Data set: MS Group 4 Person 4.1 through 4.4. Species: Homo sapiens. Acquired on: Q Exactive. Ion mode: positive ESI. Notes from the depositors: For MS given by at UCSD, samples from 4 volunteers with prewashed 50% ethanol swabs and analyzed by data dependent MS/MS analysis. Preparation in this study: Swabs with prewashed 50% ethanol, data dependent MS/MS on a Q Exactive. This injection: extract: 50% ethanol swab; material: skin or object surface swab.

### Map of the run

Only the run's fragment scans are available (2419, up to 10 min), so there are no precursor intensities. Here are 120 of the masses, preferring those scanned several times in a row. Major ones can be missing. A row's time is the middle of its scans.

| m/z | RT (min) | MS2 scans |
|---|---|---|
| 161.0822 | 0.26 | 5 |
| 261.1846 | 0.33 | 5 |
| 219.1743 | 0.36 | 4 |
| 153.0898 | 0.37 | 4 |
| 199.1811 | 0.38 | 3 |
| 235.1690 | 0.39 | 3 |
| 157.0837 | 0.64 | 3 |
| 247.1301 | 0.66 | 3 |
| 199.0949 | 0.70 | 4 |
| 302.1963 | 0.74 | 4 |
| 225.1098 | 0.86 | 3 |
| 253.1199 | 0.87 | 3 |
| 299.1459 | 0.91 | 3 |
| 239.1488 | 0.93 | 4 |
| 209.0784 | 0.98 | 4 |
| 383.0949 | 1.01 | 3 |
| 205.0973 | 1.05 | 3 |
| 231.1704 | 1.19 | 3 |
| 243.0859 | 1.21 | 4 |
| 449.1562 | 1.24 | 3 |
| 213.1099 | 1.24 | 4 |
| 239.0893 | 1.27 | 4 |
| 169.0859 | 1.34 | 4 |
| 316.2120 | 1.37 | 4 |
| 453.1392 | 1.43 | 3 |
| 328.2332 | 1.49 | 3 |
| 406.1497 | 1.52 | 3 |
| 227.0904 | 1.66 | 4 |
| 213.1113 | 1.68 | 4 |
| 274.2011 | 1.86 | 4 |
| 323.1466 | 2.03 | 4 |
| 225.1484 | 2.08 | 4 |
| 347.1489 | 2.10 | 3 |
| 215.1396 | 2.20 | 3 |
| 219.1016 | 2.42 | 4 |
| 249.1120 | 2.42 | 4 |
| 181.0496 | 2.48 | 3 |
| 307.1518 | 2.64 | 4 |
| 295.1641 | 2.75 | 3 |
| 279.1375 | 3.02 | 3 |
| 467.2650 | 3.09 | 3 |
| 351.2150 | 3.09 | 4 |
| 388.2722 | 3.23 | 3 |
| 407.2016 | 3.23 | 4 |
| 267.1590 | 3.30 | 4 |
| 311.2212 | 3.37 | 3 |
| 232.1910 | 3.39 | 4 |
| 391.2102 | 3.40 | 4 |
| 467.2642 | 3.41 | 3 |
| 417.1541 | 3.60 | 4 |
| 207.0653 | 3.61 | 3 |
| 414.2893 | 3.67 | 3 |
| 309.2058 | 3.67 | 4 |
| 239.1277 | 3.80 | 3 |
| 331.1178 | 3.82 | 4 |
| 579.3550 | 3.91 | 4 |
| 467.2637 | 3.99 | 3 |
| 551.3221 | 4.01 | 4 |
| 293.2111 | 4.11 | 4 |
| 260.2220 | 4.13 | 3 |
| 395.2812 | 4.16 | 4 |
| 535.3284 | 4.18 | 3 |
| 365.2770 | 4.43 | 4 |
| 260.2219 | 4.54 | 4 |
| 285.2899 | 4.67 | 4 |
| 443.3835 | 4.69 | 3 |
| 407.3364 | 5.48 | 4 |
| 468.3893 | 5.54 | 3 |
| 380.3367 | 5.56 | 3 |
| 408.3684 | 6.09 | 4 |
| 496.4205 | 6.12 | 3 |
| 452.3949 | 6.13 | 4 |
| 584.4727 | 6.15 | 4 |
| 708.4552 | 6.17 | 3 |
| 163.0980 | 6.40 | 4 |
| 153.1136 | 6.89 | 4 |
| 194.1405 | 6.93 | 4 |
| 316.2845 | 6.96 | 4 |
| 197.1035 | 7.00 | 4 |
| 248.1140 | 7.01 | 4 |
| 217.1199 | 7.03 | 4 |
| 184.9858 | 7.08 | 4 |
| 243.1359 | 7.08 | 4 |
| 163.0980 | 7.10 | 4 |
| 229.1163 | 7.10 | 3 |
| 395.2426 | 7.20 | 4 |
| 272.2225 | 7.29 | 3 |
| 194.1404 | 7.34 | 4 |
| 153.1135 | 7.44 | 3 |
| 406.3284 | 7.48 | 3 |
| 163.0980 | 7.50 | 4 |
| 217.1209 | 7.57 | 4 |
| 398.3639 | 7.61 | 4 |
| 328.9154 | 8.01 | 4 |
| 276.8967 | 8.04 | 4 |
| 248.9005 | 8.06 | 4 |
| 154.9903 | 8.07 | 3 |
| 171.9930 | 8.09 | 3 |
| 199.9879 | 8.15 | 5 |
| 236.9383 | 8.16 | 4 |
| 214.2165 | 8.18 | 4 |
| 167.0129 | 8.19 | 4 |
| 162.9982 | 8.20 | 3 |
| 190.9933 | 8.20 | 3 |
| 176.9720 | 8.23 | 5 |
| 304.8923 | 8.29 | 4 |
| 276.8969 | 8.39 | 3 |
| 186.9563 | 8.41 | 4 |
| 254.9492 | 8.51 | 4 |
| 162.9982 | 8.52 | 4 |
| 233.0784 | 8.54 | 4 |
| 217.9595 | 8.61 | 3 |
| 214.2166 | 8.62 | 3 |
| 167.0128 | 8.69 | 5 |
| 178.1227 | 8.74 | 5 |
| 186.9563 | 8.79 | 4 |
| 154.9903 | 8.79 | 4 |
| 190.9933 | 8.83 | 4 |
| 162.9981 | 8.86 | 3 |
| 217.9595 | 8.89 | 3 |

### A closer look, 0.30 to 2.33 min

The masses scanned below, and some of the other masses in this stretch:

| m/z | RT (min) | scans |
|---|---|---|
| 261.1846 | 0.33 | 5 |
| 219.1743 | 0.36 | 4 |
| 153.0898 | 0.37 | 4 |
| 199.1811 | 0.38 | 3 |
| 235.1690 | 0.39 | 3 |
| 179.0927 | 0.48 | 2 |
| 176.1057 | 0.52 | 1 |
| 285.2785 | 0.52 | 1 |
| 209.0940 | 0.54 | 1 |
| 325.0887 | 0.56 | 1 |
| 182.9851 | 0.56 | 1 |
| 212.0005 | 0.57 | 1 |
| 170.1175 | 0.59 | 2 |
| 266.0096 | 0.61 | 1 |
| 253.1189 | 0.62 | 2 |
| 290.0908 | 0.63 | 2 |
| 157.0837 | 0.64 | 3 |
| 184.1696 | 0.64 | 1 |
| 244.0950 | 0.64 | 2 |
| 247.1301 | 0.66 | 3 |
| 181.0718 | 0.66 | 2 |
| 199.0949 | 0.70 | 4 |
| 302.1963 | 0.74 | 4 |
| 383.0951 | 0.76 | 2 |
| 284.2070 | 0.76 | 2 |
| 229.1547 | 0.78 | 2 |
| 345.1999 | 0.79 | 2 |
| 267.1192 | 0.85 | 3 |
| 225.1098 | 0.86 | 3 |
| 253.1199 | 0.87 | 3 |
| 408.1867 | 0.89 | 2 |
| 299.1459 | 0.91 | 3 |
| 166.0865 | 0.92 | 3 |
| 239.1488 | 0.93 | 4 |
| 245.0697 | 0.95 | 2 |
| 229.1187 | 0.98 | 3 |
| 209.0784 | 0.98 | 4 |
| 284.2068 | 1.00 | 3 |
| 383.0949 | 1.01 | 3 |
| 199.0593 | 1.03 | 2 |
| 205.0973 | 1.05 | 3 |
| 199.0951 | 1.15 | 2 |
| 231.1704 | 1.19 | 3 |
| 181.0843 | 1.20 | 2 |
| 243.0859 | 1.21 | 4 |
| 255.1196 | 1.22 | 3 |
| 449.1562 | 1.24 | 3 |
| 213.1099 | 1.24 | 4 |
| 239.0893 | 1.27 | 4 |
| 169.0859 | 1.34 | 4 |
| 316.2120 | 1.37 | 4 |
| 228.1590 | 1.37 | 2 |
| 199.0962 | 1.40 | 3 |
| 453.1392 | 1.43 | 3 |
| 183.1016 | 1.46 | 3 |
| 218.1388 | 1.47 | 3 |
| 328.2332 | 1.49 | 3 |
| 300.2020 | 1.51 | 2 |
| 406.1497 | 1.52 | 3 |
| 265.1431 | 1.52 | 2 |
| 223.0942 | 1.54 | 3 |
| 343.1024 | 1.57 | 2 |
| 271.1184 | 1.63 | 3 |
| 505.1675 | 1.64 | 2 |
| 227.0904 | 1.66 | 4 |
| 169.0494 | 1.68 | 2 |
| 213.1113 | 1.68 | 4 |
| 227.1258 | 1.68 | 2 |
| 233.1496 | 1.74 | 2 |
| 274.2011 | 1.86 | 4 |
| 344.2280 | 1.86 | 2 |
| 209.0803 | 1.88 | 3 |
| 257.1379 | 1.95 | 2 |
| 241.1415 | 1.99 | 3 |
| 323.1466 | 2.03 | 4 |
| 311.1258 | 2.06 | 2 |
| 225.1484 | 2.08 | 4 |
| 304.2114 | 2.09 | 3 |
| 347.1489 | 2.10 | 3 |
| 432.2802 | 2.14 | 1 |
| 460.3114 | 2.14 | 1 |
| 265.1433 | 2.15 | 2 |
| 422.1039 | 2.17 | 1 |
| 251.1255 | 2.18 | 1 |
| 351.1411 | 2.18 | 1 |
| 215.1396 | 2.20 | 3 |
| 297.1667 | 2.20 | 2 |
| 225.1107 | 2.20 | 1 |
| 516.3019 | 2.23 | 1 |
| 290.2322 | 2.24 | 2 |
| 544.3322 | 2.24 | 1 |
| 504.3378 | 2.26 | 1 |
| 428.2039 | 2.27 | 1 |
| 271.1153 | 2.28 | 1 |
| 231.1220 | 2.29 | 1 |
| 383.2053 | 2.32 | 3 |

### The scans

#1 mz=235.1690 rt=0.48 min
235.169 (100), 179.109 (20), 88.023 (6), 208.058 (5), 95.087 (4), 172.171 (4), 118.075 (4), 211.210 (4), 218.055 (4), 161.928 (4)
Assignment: Ion formula C15H23O2+; adduct and structure open. A better scan would help confirm this.

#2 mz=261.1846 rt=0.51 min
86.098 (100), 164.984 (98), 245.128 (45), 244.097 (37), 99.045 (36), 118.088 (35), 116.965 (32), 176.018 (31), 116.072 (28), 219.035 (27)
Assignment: No confident formula. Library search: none.

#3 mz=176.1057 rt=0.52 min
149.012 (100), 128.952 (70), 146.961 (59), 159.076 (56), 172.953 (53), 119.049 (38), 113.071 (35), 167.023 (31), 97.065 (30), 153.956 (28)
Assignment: By mass alone: 97.065 C6H9O+. No confident formula. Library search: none.

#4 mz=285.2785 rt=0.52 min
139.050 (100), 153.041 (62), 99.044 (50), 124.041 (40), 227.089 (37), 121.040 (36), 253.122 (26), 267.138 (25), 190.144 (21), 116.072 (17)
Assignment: Likely inorganic or metal-containing ion. A better scan would help confirm this. (p = 0.78)

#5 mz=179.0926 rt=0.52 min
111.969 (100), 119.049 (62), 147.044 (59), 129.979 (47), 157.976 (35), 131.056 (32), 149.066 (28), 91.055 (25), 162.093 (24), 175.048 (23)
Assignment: Tentative composition C8H11N4O+. A better scan would help confirm this. Much of the strong signal is not assigned to this ion.

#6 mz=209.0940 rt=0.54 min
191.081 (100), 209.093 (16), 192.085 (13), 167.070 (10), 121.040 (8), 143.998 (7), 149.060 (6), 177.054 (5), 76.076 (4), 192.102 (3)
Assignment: Likely calcium adduct ion: CaC7H18N2ONa+. (p = 0.62)

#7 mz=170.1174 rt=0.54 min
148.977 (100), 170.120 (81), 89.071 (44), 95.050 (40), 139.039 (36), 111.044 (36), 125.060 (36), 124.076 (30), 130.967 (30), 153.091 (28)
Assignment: Losses from the precursor: NH3 to 153.091, C2H7N to 125.060, C2H6O to 124.076, C3H9N to 111.044. By mass alone: 125.060 C7H9O2+, 124.076 C7H10NO+, 111.044 C6H7O2+, 95.050 C6H7O+. No confident formula. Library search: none.

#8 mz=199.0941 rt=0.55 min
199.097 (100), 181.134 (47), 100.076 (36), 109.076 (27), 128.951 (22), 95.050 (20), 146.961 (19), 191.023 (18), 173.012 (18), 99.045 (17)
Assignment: By mass alone: 109.076 C6H9N2+. No confident formula. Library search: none.

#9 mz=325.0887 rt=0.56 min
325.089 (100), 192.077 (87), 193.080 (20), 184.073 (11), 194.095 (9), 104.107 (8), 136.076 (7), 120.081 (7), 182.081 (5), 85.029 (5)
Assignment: Tentative composition C13H18NaO8+. A better scan would help confirm this. (p = 0.83).
Peak formulas, by exact mass:
85.029 = C4H5O2+
325.089 = C13H18NaO8+ precursor

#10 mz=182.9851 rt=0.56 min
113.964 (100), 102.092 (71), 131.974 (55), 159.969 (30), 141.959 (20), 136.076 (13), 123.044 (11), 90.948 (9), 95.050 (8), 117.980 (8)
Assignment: Likely iron adduct ion: FeC5H7N2O2+. (p = 0.70)

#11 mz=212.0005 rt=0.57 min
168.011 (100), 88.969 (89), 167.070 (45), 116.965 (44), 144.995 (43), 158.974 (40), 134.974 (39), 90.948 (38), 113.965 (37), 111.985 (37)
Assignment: Likely iron adduct ion: FeC7H10NO3+. (p = 0.93)

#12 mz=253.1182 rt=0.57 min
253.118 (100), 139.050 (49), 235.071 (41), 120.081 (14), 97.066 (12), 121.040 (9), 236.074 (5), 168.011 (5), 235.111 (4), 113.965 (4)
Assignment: Likely formula C12H16N2O4 ([M+H]+, ion C12H17N2O4+). A better scan would help confirm this. (p = 0.92).
Peak formulas, by exact mass:
120.081 = C8H10N+
121.040 = C6H5N2O+
139.050 = C6H7N2O2+
253.118 = C12H17N2O4+ precursor

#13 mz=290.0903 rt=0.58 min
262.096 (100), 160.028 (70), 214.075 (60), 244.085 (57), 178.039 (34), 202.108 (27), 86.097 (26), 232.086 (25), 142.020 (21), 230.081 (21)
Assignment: Likely metal adduct ion. (p = 0.57)

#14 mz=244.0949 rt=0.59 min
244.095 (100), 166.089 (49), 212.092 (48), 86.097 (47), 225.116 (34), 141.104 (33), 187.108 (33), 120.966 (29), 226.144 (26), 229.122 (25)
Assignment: By mass alone: 86.097 C5H12N+. No confident formula. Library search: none.

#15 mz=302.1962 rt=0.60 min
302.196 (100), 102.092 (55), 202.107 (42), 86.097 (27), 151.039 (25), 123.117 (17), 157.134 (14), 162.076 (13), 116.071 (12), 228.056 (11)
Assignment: Tentative composition C15H28NO5+. (p = 0.66).
Possible structures for C15H27NO5 [M+H]+ (probability):
CC1(C)CC(O)CC(C)(C)N1CCOC(=O)CCC(=O)O, p=0.41
CC1(C)CC(OC(=O)CCC(=O)O)CC(C)(C)N1CCO, p=0.08
not listed, p=0.51
Peak formulas, by exact mass:
86.097 = C5H12N+
102.092 = C5H12NO+
116.071 = C5H10NO2+
123.117 = C9H15+
151.039 = C8H7O3+
162.076 = C6H12NO4+
202.107 = C9H16NO4+
302.196 = C15H28NO5+ precursor

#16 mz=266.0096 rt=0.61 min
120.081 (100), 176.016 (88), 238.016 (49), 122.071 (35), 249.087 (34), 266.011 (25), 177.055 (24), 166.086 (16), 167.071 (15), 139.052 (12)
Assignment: Losses from the precursor: CO to 238.016. No confident formula. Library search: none.

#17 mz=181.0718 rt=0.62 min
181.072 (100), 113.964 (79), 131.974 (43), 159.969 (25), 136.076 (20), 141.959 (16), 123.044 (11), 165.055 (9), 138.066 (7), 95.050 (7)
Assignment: Tentative composition C7H9N4O2+. Much of the strong signal is not assigned to this ion.

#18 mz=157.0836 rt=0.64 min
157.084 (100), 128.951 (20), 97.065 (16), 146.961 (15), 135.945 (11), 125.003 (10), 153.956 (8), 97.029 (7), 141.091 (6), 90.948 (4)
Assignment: Tentative composition C6H14NaO3+. This spectrum alone may not be enough to confirm it.

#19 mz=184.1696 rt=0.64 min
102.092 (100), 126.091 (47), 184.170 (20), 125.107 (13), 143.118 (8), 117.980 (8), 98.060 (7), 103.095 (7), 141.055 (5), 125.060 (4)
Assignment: Likely formula C11H21NO ([M+H]+, ion C11H22NO+). (p = 0.75).
Peak formulas, by exact mass:
98.060 = C5H8NO+ (C6H14 lost)
102.092 = C5H12NO+ (C6H10 lost)
126.091 = C7H12NO+ (C4H10 lost)
184.170 = C11H22NO+ precursor

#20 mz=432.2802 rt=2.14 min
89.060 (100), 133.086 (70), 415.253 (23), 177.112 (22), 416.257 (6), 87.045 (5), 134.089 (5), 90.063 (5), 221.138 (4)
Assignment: Likely Nonaethylene glycol, OCCOCCOCCOCCOCCOCCOCCOCCOCCO (C18H38O10, [M+NH4]+). (p = 0.88).
Possible structures for C18H38O10 [M+NH4]+ (probability):
Nonaethylene glycol, OCCOCCOCCOCCOCCOCCOCCOCCOCCO, p=0.88
not listed, p=0.12
Peak formulas, by exact mass:
87.045 = C4H7O2+
89.060 = C4H9O2+ (*CCOCCO)
133.086 = C6H13O3+ (*CCOCCOCCO)
177.112 = C8H17O4+ (*CCOCCOCCOCCO)
221.138 = C10H21O5+ (*CCOCCOCCOCCOCCO)
415.253 = C18H39O10+ (NH3 lost)

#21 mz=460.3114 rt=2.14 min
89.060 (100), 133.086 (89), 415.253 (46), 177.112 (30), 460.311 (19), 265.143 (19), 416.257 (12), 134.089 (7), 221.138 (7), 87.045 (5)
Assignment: [M+NH4]+ of C20H42O10; best candidate, uncertain: PEG-10EO, CCOCCOCCOCCOCCOCCOCCOCCOCCOCCO. (p = 0.54).
Possible structures for C20H42O10 [M+NH4]+ (probability):
PEG-10EO, CCOCCOCCOCCOCCOCCOCCOCCOCCOCCO, p=0.54
not listed, p=0.46
Peak formulas, by exact mass:
87.045 = C4H7O2+
89.060 = C4H9O2+
133.086 = C6H13O3+
177.112 = C8H17O4+
221.138 = C10H21O5+
415.253 = C18H39O10+ (C2H7N lost)
460.311 = C20H46NO10+ precursor

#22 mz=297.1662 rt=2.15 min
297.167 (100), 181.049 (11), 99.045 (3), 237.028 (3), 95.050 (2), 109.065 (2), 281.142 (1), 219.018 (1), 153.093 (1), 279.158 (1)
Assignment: By mass alone: 99.045 C5H7O2+, 95.050 C6H7O+. No confident formula. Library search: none.

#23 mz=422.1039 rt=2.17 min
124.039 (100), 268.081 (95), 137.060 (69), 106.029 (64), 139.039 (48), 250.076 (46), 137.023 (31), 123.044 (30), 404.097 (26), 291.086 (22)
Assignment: By mass alone: 139.039 C7H7O3+, 124.039 C6H6NO2+, 123.044 C7H7O2+. No confident formula. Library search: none.

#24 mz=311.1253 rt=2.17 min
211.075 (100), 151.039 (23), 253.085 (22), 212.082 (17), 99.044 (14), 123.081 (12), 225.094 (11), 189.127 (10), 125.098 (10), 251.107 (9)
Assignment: By mass alone: 123.081 C8H11O+, 99.044 C5H7O2+. No confident formula. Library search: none.

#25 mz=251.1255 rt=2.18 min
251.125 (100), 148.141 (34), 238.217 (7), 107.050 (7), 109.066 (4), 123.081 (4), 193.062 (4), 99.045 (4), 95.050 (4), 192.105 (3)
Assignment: Ion formula C12H20NaO4+; adduct and structure open. A better scan would help confirm this.

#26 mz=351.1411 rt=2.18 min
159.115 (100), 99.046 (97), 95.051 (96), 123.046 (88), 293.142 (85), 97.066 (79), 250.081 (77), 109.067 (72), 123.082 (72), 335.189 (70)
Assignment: No confident formula. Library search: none.

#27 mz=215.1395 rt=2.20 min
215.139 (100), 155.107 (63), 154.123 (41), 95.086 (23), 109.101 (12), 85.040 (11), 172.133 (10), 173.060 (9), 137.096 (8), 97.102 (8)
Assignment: Tentative composition C10H19N2O3+. (p = 0.83).
Peak formulas, by exact mass:
85.040 = C3H5N2O+
95.086 = C7H11+
97.102 = C7H13+
109.101 = C8H13+
137.096 = C9H13O+ (CH6N2O2 lost)
154.123 = C9H16NO+ (CH3NO2 lost)
155.107 = C9H15O2+ (CH4N2O lost)
172.133 = C9H18NO2+ (HNCO lost)
215.139 = C10H19N2O3+ precursor

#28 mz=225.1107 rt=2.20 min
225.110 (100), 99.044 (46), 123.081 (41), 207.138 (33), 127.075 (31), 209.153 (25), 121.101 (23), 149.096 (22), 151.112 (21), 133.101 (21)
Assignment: Tentative composition C10H18NaO4+. This spectrum alone may not be enough to confirm it. (p = 0.62).
Peak formulas, by exact mass:
99.044 = C5H7O2+
121.101 = C9H13+
123.081 = C8H11O+
127.075 = C7H11O2+ (C3H7NaO2 lost)
133.101 = C10H13+
149.096 = C10H13O+
151.112 = C10H15O+
225.110 = C10H18NaO4+ precursor

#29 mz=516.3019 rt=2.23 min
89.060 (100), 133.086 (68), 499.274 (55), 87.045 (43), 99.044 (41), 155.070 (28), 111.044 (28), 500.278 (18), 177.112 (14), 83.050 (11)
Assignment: Tentative composition C22H46NO12+. (p = 0.69).
Possible structures for C22H42O12 [M+NH4]+ (probability):
OCCOCCOCCOCCOC1COC2C(OCCOCCOCCOCCO)COC12, p=0.28
O=C(CCCCC(=O)OCCOCCOCCOCCO)OCCOCCOCCOCCO, p=0.06
OCCOCCOCCOCCOCCOC1COC2C(OCCOCCOCCO)COC12 (in silico), p=0.03
not listed, p=0.63
Peak formulas, by exact mass:
83.050 = C5H7O+
87.045 = C4H7O2+
89.060 = C4H9O2+
99.044 = C5H7O2+
111.044 = C6H7O2+
133.086 = C6H13O3+
155.070 = C8H11O3+
177.112 = C8H17O4+
499.274 = C22H43O12+ (NH3 lost)

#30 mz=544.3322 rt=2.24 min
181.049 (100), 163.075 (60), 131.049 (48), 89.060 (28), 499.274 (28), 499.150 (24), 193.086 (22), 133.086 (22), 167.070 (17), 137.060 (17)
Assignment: Tentative composition C24H50NO12+. This spectrum alone may not be enough to confirm it. (p = 0.56).
Peak formulas, by exact mass:
89.060 = C4H9O2+
131.049 = C9H7O+
133.086 = C6H13O3+
137.060 = C8H9O2+
163.075 = C10H11O2+
167.070 = C9H11O3+
181.049 = C9H9O4+
193.086 = C11H13O3+
499.274 = C22H43O12+ (C2H7N lost)

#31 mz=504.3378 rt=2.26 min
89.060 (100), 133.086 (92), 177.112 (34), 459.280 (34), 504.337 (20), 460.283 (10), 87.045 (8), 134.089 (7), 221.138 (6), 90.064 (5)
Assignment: [M+NH4]+ of C22H46O11; best candidate, uncertain: CCOCCOCCOCCOCCOCCOCCOCCOCCOCCOCCO. (p = 0.64).
Possible structures for C22H46O11 [M+NH4]+ (probability):
CCOCCOCCOCCOCCOCCOCCOCCOCCOCCOCCO, p=0.64
OCCOCCOCCOCCOCCCCOCCOCCOCCOCCOCCO, p=0.03
not listed, p=0.33
Peak formulas, by exact mass:
87.045 = C4H7O2+
89.060 = C4H9O2+
133.086 = C6H13O3+
177.112 = C8H17O4+
221.138 = C10H21O5+
459.280 = C20H43O11+ (C2H7N lost)
504.337 = C22H50NO11+ precursor

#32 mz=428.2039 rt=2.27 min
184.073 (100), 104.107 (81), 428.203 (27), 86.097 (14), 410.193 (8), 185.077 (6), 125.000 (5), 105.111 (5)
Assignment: Probably LPC 9:1;O2, C17H34NO9P, as [M+H]+. (p = 0.77).
Peak formulas, by exact mass:
86.097 = C5H12N+
104.107 = C5H14NO+
125.000 = C2H6O4P+
184.073 = C5H15NO4P+
410.193 = C17H33NO8P+ (H2O lost)
428.203 = C17H35NO9P+ precursor

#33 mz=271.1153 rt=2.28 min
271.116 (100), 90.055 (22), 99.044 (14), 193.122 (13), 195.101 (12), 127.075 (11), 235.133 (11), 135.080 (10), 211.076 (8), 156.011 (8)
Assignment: Tentative composition C11H20NaO6+. This spectrum alone may not be enough to confirm it.

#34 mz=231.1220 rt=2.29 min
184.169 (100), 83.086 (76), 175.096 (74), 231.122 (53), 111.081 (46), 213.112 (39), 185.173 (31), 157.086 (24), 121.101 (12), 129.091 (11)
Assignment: Likely formula C11H18O5 ([M+H]+, ion C11H19O5+). (p = 0.81).
Possible structures for C11H18O5 [M+H]+ (probability):
8-(oxiran-2-ylmethoxy)-8-oxooctanoic acid, O=C(O)CCCCCCC(=O)OCC1CO1, p=0.23
not listed, p=0.77
Peak formulas, by exact mass:
83.086 = C6H11+
111.081 = C7H11O+
121.101 = C9H13+
129.091 = C7H13O2+
157.086 = C8H13O3+ (C3H6O2 lost)
175.096 = C8H15O4+ (C3H4O lost)
213.112 = C11H17O4+ (H2O lost)
231.122 = C11H19O5+ precursor

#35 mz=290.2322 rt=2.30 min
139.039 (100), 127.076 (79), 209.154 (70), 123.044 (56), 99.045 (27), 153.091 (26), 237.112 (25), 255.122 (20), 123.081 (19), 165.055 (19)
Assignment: Tentative composition C15H32NO4+. Another ion of the same compound would help confirm this. (p = 0.53).
Peak formulas, by exact mass:
99.045 = C5H7O2+
123.044 = C7H7O2+
123.081 = C8H11O+
127.076 = C7H11O2+
153.091 = C9H13O2+
209.154 = C13H21O2+

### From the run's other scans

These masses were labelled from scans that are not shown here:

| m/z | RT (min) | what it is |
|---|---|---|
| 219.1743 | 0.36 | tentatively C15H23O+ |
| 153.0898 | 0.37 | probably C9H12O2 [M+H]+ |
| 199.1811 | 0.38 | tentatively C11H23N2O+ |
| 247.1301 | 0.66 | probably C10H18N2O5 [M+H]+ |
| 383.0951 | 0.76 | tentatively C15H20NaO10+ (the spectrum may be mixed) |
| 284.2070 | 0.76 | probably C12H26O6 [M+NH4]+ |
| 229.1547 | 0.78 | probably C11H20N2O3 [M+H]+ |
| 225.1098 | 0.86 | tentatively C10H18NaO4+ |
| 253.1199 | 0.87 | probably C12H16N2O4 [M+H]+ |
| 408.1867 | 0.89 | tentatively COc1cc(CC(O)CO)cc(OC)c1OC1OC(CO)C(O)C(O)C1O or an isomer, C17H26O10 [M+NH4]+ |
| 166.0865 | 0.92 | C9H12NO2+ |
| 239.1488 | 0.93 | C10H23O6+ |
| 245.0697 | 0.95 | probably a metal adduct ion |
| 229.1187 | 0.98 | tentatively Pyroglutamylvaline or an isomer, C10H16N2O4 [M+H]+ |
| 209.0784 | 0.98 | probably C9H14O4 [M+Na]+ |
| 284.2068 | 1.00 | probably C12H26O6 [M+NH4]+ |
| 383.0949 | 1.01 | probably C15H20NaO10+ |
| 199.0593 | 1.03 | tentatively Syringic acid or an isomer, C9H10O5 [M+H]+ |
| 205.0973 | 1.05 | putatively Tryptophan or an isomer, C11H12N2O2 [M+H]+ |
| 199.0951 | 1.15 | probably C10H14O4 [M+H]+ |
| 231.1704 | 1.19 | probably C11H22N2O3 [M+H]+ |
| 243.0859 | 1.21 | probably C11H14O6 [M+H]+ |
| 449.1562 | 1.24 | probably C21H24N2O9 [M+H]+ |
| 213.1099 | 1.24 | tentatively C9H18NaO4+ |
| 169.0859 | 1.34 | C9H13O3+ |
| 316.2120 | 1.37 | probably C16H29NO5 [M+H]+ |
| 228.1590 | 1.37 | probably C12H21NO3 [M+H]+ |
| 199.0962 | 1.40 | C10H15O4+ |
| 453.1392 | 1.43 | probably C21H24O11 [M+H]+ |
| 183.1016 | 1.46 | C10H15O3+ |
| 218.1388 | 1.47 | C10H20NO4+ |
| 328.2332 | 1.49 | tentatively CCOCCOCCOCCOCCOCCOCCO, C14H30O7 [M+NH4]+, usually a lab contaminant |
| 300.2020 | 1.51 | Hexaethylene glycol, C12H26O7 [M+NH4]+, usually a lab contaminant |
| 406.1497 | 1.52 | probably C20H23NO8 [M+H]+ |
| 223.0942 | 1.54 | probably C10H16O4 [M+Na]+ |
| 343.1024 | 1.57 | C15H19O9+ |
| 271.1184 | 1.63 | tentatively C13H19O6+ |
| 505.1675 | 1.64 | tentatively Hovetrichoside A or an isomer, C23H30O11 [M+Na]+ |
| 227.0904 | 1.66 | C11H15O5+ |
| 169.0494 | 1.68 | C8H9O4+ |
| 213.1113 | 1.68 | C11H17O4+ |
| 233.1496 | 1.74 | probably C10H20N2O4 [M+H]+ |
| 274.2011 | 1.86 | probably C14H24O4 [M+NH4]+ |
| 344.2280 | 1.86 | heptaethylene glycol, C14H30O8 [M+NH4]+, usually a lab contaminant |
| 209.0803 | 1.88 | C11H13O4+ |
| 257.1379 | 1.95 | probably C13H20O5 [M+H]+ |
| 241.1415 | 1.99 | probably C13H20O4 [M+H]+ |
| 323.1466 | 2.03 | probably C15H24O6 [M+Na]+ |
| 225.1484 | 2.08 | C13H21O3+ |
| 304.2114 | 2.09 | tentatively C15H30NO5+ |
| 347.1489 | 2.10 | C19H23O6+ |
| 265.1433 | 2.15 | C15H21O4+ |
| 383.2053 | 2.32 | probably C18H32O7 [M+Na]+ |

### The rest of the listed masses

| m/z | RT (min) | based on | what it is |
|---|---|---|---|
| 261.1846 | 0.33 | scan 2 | unassigned |
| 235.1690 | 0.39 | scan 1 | probably C15H23O2+ |
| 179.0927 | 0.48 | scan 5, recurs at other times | tentatively C8H11N4O+ (the spectrum may be mixed) (perhaps background, or a peak's tail) |
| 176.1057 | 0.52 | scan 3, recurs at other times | unassigned (perhaps background, or a peak's tail) |
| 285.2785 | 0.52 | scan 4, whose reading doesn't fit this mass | unassigned |
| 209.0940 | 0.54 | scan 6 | probably a calcium adduct ion |
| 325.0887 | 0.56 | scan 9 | tentatively C13H18NaO8+ |
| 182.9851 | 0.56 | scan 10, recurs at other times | probably an iron adduct ion (perhaps background, or a peak's tail) |
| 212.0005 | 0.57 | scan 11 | probably an iron adduct ion |
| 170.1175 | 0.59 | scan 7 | unassigned |
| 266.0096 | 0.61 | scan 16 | unassigned |
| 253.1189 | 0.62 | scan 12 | probably C12H16N2O4 [M+H]+ |
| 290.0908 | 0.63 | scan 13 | probably a metal adduct ion |
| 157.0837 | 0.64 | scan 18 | tentatively C6H14NaO3+ |
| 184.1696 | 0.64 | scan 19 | probably C11H21NO [M+H]+ |
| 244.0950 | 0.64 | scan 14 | unassigned |
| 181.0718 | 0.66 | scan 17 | tentatively C7H9N4O2+ (the spectrum may be mixed) |
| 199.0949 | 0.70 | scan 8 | unassigned |
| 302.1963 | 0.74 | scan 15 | tentatively C15H28NO5+ |
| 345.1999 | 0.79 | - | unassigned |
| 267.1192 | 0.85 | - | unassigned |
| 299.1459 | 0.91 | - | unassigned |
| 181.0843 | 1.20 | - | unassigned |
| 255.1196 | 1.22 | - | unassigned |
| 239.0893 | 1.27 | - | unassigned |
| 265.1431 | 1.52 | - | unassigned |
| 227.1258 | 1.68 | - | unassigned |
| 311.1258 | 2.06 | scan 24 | unassigned |
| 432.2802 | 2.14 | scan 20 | likely Nonaethylene glycol, C18H38O10 [M+NH4]+, usually a lab contaminant |
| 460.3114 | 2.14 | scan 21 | tentatively PEG-10EO, C20H42O10 [M+NH4]+, usually a lab contaminant |
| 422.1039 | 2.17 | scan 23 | unassigned |
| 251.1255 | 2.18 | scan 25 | probably C12H20NaO4+ |
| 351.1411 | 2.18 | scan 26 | unassigned |
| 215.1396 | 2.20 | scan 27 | tentatively C10H19N2O3+ |
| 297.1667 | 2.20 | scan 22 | unassigned |
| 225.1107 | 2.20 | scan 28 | tentatively C10H18NaO4+ |
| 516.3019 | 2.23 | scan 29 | tentatively C22H46NO12+, in a PEG-type series, so probably a contaminant |
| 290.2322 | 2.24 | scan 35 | tentatively C15H32NO4+ |
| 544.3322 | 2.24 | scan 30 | tentatively C24H50NO12+ |
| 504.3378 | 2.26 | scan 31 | tentatively CCOCCOCCOCCOCCOCCOCCOCCOCCOCCOCCO, C22H46O11 [M+NH4]+, usually a lab contaminant |
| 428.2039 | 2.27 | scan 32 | likely LPC 9:1;O2, C17H34NO9P [M+H]+ |
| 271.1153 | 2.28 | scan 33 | tentatively C11H20NaO6+ |
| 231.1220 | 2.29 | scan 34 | probably C11H18O5 [M+H]+ |